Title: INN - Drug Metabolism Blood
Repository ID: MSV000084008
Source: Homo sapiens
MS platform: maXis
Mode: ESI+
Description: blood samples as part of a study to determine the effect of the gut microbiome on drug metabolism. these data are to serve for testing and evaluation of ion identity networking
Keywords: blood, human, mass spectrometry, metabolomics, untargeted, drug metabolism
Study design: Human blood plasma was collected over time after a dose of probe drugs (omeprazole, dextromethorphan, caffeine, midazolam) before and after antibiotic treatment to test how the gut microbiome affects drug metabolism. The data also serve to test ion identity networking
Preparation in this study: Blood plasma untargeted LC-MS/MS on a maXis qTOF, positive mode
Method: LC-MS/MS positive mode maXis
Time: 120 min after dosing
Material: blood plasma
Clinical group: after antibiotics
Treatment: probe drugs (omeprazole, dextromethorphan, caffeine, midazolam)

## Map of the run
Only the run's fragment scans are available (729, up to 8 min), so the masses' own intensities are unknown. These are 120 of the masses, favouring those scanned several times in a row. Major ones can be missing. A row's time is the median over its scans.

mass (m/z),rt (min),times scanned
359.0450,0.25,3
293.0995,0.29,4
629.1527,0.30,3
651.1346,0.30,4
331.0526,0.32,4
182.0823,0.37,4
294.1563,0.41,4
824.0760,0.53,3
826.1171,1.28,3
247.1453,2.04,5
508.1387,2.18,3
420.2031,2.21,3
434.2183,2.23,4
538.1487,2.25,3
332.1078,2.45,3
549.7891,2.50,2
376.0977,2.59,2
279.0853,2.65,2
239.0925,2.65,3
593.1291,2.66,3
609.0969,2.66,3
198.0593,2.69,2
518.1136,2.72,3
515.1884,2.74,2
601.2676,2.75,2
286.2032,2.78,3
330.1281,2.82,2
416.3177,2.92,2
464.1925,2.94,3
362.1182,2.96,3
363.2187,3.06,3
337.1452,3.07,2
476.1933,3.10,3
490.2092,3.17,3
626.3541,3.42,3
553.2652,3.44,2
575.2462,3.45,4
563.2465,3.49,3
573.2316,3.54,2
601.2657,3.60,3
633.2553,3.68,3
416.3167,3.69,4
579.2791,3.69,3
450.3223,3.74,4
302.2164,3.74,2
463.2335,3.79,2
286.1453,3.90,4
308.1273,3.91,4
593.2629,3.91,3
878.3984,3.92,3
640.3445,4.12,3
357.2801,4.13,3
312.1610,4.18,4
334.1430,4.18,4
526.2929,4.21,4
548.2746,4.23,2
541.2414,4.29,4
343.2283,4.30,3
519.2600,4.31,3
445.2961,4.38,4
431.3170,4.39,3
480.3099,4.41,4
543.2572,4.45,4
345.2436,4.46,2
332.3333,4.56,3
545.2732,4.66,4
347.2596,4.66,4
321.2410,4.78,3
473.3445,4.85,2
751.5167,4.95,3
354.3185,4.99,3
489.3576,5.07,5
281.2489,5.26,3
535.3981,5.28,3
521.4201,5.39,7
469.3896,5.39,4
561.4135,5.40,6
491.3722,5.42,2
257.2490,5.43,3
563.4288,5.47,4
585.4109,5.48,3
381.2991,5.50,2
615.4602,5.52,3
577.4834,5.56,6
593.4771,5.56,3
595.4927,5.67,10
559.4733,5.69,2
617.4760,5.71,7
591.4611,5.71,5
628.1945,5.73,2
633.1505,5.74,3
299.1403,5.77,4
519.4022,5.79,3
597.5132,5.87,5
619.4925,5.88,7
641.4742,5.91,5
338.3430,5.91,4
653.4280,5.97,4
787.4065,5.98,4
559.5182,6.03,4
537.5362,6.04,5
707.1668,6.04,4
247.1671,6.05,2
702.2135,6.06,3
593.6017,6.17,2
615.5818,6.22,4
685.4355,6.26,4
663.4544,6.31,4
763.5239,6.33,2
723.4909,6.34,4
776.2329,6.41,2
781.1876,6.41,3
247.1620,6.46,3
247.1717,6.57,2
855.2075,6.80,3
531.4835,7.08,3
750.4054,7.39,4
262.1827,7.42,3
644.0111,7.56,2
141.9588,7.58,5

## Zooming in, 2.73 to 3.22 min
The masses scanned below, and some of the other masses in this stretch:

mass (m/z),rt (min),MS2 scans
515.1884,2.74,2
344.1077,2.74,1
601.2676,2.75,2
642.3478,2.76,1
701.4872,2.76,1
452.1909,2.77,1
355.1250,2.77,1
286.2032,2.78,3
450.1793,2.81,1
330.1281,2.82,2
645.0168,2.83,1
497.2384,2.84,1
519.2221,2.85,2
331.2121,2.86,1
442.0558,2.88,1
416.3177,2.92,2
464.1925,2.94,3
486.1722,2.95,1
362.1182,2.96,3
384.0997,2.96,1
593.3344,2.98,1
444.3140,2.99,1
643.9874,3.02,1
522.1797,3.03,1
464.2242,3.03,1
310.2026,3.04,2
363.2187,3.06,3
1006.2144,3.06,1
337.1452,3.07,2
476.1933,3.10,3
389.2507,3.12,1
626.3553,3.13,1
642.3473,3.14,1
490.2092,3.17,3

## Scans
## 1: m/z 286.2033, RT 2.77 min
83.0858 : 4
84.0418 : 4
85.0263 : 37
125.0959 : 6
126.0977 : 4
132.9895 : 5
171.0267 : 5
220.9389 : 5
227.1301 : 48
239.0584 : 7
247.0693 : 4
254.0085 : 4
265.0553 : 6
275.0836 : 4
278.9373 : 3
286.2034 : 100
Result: The ion is C15H28NO4+.

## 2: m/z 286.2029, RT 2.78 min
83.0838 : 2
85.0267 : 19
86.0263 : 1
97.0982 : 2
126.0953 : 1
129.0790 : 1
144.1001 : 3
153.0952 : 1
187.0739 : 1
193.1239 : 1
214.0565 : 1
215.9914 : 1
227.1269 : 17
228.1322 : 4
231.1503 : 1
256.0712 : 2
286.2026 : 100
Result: The ion is C15H28NO4+.

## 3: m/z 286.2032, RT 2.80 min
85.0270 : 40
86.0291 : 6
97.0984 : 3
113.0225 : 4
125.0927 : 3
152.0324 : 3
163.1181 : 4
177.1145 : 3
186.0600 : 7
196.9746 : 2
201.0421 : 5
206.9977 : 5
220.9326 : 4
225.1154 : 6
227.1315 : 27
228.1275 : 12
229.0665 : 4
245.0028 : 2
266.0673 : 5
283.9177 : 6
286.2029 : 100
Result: The ion is C15H28NO4+.

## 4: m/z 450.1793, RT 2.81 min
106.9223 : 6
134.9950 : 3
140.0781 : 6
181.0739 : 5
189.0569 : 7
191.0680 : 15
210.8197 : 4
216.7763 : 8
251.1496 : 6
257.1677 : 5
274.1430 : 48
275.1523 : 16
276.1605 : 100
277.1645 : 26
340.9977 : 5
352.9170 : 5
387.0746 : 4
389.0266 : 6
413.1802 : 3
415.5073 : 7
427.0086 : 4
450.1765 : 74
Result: C22H28NO9+; most likely C22H27NO9 as [M+H]+. No structure assigned. Confidence 0.74.
Assigned peaks:
- 189.0569 C11H9O3+
- 274.1430 C16H20NO3+ loss of C6H8O6
- 276.1605 C16H22NO3+ loss of C6H6O6
- 450.1765 precursor
Chance of each structure for C22H27NO9 [M+H]+:
- O=C(O)C1OC(Oc2cc(C=CC=CC(=O)N3CCCCC3)ccc2O)C(O)C(O)C1O 28%
- O=C(O)C1OC(Oc2ccc(C=CC=CC(=O)N3CCCCC3)cc2O)C(O)C(O)C1O (in silico) 9%
- other 63%

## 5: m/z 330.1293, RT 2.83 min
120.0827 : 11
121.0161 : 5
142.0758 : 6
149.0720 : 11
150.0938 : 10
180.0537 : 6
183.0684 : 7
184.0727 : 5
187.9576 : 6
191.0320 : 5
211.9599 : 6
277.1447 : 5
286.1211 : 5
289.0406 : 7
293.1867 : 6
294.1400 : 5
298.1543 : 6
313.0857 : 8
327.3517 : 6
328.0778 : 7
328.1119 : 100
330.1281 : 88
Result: Ion formula probably C17H20N3O2S+.

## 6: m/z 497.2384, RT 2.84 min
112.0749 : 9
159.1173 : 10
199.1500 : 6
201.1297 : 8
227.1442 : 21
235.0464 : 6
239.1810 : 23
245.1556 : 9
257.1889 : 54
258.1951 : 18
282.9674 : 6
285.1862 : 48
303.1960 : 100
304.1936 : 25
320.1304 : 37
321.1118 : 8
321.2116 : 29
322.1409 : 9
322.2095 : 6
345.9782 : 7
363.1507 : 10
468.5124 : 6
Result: Ion formula probably C25H37O10+. Confidence 0.53.
Assigned peaks:
- 159.1173 C12H15+
- 199.1500 C15H19+
- 201.1297 C14H17O+
- 227.1442 C16H19O+
- 235.0464 C8H11O8+
- 239.1810 C18H23+
- 245.1556 C16H21O2+
- 257.1889 C18H25O+
- 285.1862 C19H25O2+
- 303.1960 C19H27O3+ loss of C6H10O7

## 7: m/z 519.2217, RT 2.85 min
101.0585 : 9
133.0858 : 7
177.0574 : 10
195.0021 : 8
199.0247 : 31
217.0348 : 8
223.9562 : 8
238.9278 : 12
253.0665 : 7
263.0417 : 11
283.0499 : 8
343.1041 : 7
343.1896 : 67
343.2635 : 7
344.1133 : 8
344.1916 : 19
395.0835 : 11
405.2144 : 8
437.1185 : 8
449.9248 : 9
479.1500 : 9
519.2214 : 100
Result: Ion formula probably C25H36NaO10+. Confidence 0.56.
Assigned peaks:
- 133.0858 C6H13O3+
- 199.0247 C8H7O6+
- 217.0348 C8H9O7+
- 263.0417 C9H11O9+
- 343.1896 C19H28NaO4+ loss of C6H8O6
- 519.2214 precursor

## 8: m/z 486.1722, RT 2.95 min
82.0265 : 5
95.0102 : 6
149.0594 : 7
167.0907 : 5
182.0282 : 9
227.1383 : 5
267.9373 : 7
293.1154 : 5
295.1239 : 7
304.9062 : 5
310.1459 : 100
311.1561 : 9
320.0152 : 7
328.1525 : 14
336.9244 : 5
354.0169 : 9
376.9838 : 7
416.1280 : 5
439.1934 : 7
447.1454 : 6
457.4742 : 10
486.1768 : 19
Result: C23H29NNaO9+; most likely C23H29NO9 as [M+Na]+. No structure assigned. Confidence 0.85. Class: Organooxygen compounds. Another ion of the same compound would help confirm this.
Assigned peaks:
- 82.0265 C2H5NNaO+
- 95.0102 C3H4NaO2+
- 167.0907 C6H15O5+
- 293.1154 C17H18NaO3+ loss of C6H11NO6
- 310.1459 C19H20NO3+ loss of C4H9NaO6
- 328.1525 C17H23NNaO4+ loss of C6H6O5
- 486.1768 precursor

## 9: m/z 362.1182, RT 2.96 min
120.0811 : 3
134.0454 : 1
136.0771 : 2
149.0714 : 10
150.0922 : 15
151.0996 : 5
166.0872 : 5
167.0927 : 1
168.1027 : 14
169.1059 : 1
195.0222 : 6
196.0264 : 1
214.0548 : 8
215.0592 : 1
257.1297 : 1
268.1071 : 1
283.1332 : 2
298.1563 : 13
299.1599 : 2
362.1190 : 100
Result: Level 3: C17H19N3O4S | [M+H]+ | Omeprazole sulfone or isomer | c1(OC)c(C)cnc(CS(=O)(=O)c2nc3cc(OC)ccc3[nH]2)c1C. (Organoheterocyclic compounds / Benzimidazoles).
Assigned peaks:
- 120.0811 C8H10N+
- 134.0454 C4H8NO4+
- 136.0771 C8H10NO+
- 149.0714 C8H9N2O+
- 150.0922 C9H12NO+
- 166.0872 C9H12NO2+ loss of C8H8N2O2S
- 168.1027 C9H14NO2+ loss of C8H6N2O2S
- 214.0548 C9H12NO3S+ loss of C8H8N2O
- 298.1563 C17H20N3O2+ loss of O2S
- 362.1190 precursor

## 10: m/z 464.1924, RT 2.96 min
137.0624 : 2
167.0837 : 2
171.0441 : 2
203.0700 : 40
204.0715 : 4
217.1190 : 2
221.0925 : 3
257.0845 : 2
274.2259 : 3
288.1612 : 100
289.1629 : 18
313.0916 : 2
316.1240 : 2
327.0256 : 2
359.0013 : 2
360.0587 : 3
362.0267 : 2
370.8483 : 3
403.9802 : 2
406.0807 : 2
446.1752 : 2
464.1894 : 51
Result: Elutes with scan 8, and the two masses fit one molecule, C23H29NO9, as [M+Na]+ there and [M+H]+ here. The ion is then C23H30NO9+.
Assigned peaks:
- 203.0700 C12H11O3+
- 288.1612 C17H22NO3+ loss of C6H8O6
- 464.1894 precursor
Chance of each structure for C23H29NO9 [M+H]+:
- COc1cc(C=CC=CC(=O)N2CCCCC2)ccc1OC1OC(C(=O)O)C(O)C(O)C1O (in silico) 19%
- COc1ccc(C=CC=CC(=O)N2CCCCC2)cc1OC1OC(C(=O)O)C(O)C(O)C1O (in silico) 3%
- other 78%

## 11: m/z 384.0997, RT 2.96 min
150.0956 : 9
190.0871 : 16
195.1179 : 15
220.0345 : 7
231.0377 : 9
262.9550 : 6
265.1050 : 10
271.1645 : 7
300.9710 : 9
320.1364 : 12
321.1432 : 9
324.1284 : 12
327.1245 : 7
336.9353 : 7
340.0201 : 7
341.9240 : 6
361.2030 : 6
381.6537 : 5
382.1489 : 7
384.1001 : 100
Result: Elutes with scan 9, and together they fit one molecule, C17H19N3O4S, as [M+H]+ there and [M+Na]+ here. Tentatively Omeprazole sulfone, COc1ccc2nc(S(=O)(=O)Cc3ncc(C)c(OC)c3C)[nH]c2c1 (C17H19N3O4S, [M+Na]+).

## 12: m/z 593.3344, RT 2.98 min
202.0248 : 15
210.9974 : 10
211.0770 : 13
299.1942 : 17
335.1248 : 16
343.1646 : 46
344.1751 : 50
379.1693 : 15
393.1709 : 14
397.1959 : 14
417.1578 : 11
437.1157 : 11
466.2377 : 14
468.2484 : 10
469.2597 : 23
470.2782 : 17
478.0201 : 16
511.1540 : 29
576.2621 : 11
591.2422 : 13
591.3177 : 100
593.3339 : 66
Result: C33H45N4O6+; most likely C33H44N4O6 as [M+H]+. No structure assigned. Confidence 0.80. Class: Tetrapyrroles and derivatives. This scan alone may not settle the call.
Assigned peaks:
- 211.0770 C14H11O2+
- 299.1942 C10H27N4O6+
- 335.1248 C16H19N2O6+
- 344.1751 C22H22N3O+
- 379.1693 C22H23N2O4+
- 393.1709 C24H25O5+
- 468.2484 C26H34N3O5+ loss of C7H11NO
- 469.2597 C28H37O6+ loss of C5H8N4
- 593.3339 precursor
Chance of each structure for C33H44N4O6 [M+H]+:
- CCC1=C(C)C(=O)NC1CC1=NC(=Cc2[nH]c(CC3NC(=O)C(CC)C3C)c(C)c2CCC(=O)O)C(CCC(=O)O)=C1C (in silico) 10%
- CCC=C(C)C(Cc1[nH]c(C=C2N=C(CC3NC(=O)C(C)=C3CC)C(C)=C2CCC(=O)O)c(CCC(=O)O)c1C)NC=O 3%
- other 87%

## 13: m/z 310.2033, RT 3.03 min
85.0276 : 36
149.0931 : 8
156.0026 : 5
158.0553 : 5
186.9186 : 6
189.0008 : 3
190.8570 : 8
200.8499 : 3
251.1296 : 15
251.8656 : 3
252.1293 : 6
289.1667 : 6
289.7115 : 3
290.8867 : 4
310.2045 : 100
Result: Ion formula probably C17H28NO4+. Confidence 0.67.
Assigned peaks:
- 85.0276 C4H5O2+
- 251.1296 C14H19O4+ loss of C3H9N
- 310.2045 precursor

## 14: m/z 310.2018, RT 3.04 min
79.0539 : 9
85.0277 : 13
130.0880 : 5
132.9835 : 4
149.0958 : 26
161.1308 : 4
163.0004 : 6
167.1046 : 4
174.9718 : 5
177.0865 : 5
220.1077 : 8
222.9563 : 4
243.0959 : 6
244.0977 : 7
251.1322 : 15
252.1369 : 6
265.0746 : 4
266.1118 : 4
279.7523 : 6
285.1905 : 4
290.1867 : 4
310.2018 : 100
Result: Ion formula probably C17H28NO4+.

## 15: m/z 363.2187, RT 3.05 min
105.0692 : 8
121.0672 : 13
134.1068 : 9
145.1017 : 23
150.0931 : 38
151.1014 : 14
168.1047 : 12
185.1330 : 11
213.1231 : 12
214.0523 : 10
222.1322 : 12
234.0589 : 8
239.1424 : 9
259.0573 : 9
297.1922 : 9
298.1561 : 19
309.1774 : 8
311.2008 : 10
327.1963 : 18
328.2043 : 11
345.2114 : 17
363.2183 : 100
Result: The ion is C21H31O5+. This scan alone may not settle the call.

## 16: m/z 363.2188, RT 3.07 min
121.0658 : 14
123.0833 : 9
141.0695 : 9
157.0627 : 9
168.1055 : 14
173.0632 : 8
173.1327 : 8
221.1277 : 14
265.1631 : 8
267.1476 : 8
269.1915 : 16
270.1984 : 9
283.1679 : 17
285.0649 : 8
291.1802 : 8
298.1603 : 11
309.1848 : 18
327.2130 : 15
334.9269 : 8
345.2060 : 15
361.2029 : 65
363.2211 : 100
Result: Ion formula probably C21H31O5+.

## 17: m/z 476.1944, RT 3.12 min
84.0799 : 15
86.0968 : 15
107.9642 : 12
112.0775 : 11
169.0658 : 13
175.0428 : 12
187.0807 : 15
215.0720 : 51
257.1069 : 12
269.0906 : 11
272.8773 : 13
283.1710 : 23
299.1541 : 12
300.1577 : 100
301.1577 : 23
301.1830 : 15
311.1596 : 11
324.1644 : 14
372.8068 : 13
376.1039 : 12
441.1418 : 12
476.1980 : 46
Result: Fragments with one fitting formula: 112.0775 C6H10NO+, 86.0968 C5H12N+, 84.0799 C5H10N+. Candidate ion formulas, none certain: C24H30NO9+, score 0.40. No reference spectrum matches.

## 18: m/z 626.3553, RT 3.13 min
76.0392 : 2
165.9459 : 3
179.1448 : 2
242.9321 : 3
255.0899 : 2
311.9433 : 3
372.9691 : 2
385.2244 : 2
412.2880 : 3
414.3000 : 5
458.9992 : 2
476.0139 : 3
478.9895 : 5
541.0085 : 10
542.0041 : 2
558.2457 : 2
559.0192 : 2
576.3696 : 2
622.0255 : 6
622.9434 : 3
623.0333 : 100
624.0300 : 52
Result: Ion formula probably C32H52NO11+. This scan alone may not settle the call. Some main peaks are unassigned, so the spectrum may be mixed.

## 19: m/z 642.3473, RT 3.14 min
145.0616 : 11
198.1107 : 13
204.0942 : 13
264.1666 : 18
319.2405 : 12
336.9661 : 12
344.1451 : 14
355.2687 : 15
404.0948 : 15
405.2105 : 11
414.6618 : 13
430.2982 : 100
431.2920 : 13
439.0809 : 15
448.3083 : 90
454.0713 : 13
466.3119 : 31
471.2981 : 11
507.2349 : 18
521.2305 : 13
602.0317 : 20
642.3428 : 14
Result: Ion formula probably C32H52NO12+. This scan alone may not settle the call. Confidence 0.71.
Assigned peaks:
- 319.2405 C24H31+
- 344.1451 C26H18N+
- 405.2105 C19H33O9+
- 430.2982 C26H40NO4+
- 448.3083 C26H42NO5+ loss of C6H10O7
- 471.2981 C25H43O8+ loss of C7H9NO4
Chance of each structure for C32H51NO12 [M+H]+:
- CC(CCC(=O)NCC(=O)O)C1CCC2C3C(O)CC4CC(OC5OC(C(=O)O)C(O)C(O)C5O)CCC4(C)C3CC(O)C12C 24%
- CC(CCC(=O)NCC(=O)O)C1CCC2C3CCC4CC(OC5OC(C(=O)O)C(O)C(O)C5O)CC(O)C4(C)C3CC(O)C12C 4%
- other 72%

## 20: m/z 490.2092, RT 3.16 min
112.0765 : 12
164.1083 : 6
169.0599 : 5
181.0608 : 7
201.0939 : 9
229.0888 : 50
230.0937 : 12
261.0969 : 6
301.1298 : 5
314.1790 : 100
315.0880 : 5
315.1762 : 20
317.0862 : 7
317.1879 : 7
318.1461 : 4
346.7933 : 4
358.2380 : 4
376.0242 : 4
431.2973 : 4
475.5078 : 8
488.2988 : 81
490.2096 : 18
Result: C25H32NO9+; most likely C25H31NO9 as [M+H]+. No structure assigned. Confidence 0.81. Class: Organooxygen compounds. This scan alone may not settle the call.
Assigned peaks:
- 112.0765 C6H10NO+
- 164.1083 C10H14NO+
- 261.0969 C11H17O7+
- 301.1298 C14H21O7+ loss of C11H11NO2
- 314.1790 C19H24NO3+ loss of C6H8O6
- 315.0880 C17H15O6+ loss of C8H17NO3
- 315.1762 C23H23O+
- 317.0862 C13H17O9+ loss of C12H15N
- 358.2380 C22H32NO3+ loss of C3O6
- 490.2096 precursor
Chance of each structure for C25H31NO9 [M+H]+:
- COc1cc(C=CC=CC=CC(=O)N2CCCCC2)ccc1OC1OC(C(=O)O)C(O)C(O)C1O (in silico) 10%
- other 90%

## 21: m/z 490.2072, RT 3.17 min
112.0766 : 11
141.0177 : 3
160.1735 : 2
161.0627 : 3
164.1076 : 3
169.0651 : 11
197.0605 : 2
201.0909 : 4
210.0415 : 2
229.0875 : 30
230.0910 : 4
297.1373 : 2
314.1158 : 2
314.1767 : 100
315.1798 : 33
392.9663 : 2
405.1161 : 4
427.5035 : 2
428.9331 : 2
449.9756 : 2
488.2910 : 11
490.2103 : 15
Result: C25H32NO9+; most likely C25H31NO9 as [M+H]+. No structure assigned. Confidence 0.85. Class: Organooxygen compounds.
Assigned peaks:
- 112.0766 C6H10NO+
- 169.0651 C12H9O+
- 201.0909 C13H13O2+
- 229.0875 C14H13O3+
- 314.1767 C19H24NO3+ loss of C6H8O6
- 490.2103 precursor
Chance of each structure for C25H31NO9 [M+H]+:
- COc1cc(C=CC=CC=CC(=O)N2CCCCC2)ccc1OC1OC(C(=O)O)C(O)C(O)C1O (in silico) 12%
- other 88%

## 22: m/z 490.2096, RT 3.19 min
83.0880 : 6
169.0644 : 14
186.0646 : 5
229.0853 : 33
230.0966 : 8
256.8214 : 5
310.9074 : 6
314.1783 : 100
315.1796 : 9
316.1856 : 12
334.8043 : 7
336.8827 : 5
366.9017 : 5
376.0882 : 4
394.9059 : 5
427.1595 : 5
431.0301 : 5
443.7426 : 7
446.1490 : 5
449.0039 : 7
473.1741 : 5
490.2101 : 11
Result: C25H32NO9+; most likely C25H31NO9 as [M+H]+. No structure assigned. Confidence 0.81. Class: Organooxygen compounds. This scan alone may not settle the call.
Assigned peaks:
- 169.0644 C12H9O+
- 229.0853 C14H13O3+
- 230.0966 C17H12N+
- 314.1783 C19H24NO3+ loss of C6H8O6
- 446.1490 C22H24NO9+ loss of C3H8
- 490.2101 precursor
Chance of each structure for C25H31NO9 [M+H]+:
- COc1cc(C=CC=CC=CC(=O)N2CCCCC2)ccc1OC1OC(C(=O)O)C(O)C(O)C1O (in silico) 10%
- other 90%

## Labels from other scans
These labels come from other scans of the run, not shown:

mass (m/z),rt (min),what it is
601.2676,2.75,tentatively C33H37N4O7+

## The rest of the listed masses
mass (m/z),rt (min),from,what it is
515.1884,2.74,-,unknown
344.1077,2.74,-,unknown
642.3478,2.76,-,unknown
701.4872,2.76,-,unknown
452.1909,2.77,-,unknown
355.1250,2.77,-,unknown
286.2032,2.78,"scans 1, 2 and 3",probably C15H28NO4+
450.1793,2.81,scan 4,probably C22H27NO9 [M+H]+
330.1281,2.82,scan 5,tentatively C17H20N3O2S+
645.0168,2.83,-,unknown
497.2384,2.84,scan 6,tentatively C25H37O10+
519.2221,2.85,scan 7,tentatively C25H36NaO10+
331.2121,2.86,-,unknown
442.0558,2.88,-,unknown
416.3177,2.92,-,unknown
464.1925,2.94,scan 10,probably C23H29NO9 [M+H]+
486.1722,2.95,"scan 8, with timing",probably [M+Na]+ of the molecule that gives 464.1925 (C23H29NO9)
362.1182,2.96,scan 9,"tentatively Omeprazole sulfone or an isomer, C17H19N3O4S [M+H]+"
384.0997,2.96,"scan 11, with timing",probably [M+Na]+ of the molecule that gives 362.1182 (tentatively Omeprazole sulfone or an isomer)
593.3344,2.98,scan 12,probably C33H44N4O6 [M+H]+
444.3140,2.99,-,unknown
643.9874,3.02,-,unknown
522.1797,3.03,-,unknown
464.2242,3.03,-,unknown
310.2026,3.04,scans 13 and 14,tentatively C17H28NO4+
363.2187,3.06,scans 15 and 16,probably C21H31O5+
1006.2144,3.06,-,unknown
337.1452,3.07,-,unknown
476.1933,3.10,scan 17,unknown
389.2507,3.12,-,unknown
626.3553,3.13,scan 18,tentatively C32H52NO11+ (the spectrum may be mixed)
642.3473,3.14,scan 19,tentatively C32H52NO12+
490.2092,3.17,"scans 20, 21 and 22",probably C25H31NO9 [M+H]+

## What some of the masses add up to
- At 2.94 min, 2 masses probably come from one molecule, C23H29NO9: 464.1925 [M+H]+ and 486.1722 [M+Na]+.
- At 2.96 min, 2 masses probably come from one molecule, tentatively Omeprazole sulfone or an isomer (C17H19N3O4S): 362.1182 [M+H]+ and 384.0997 [M+Na]+.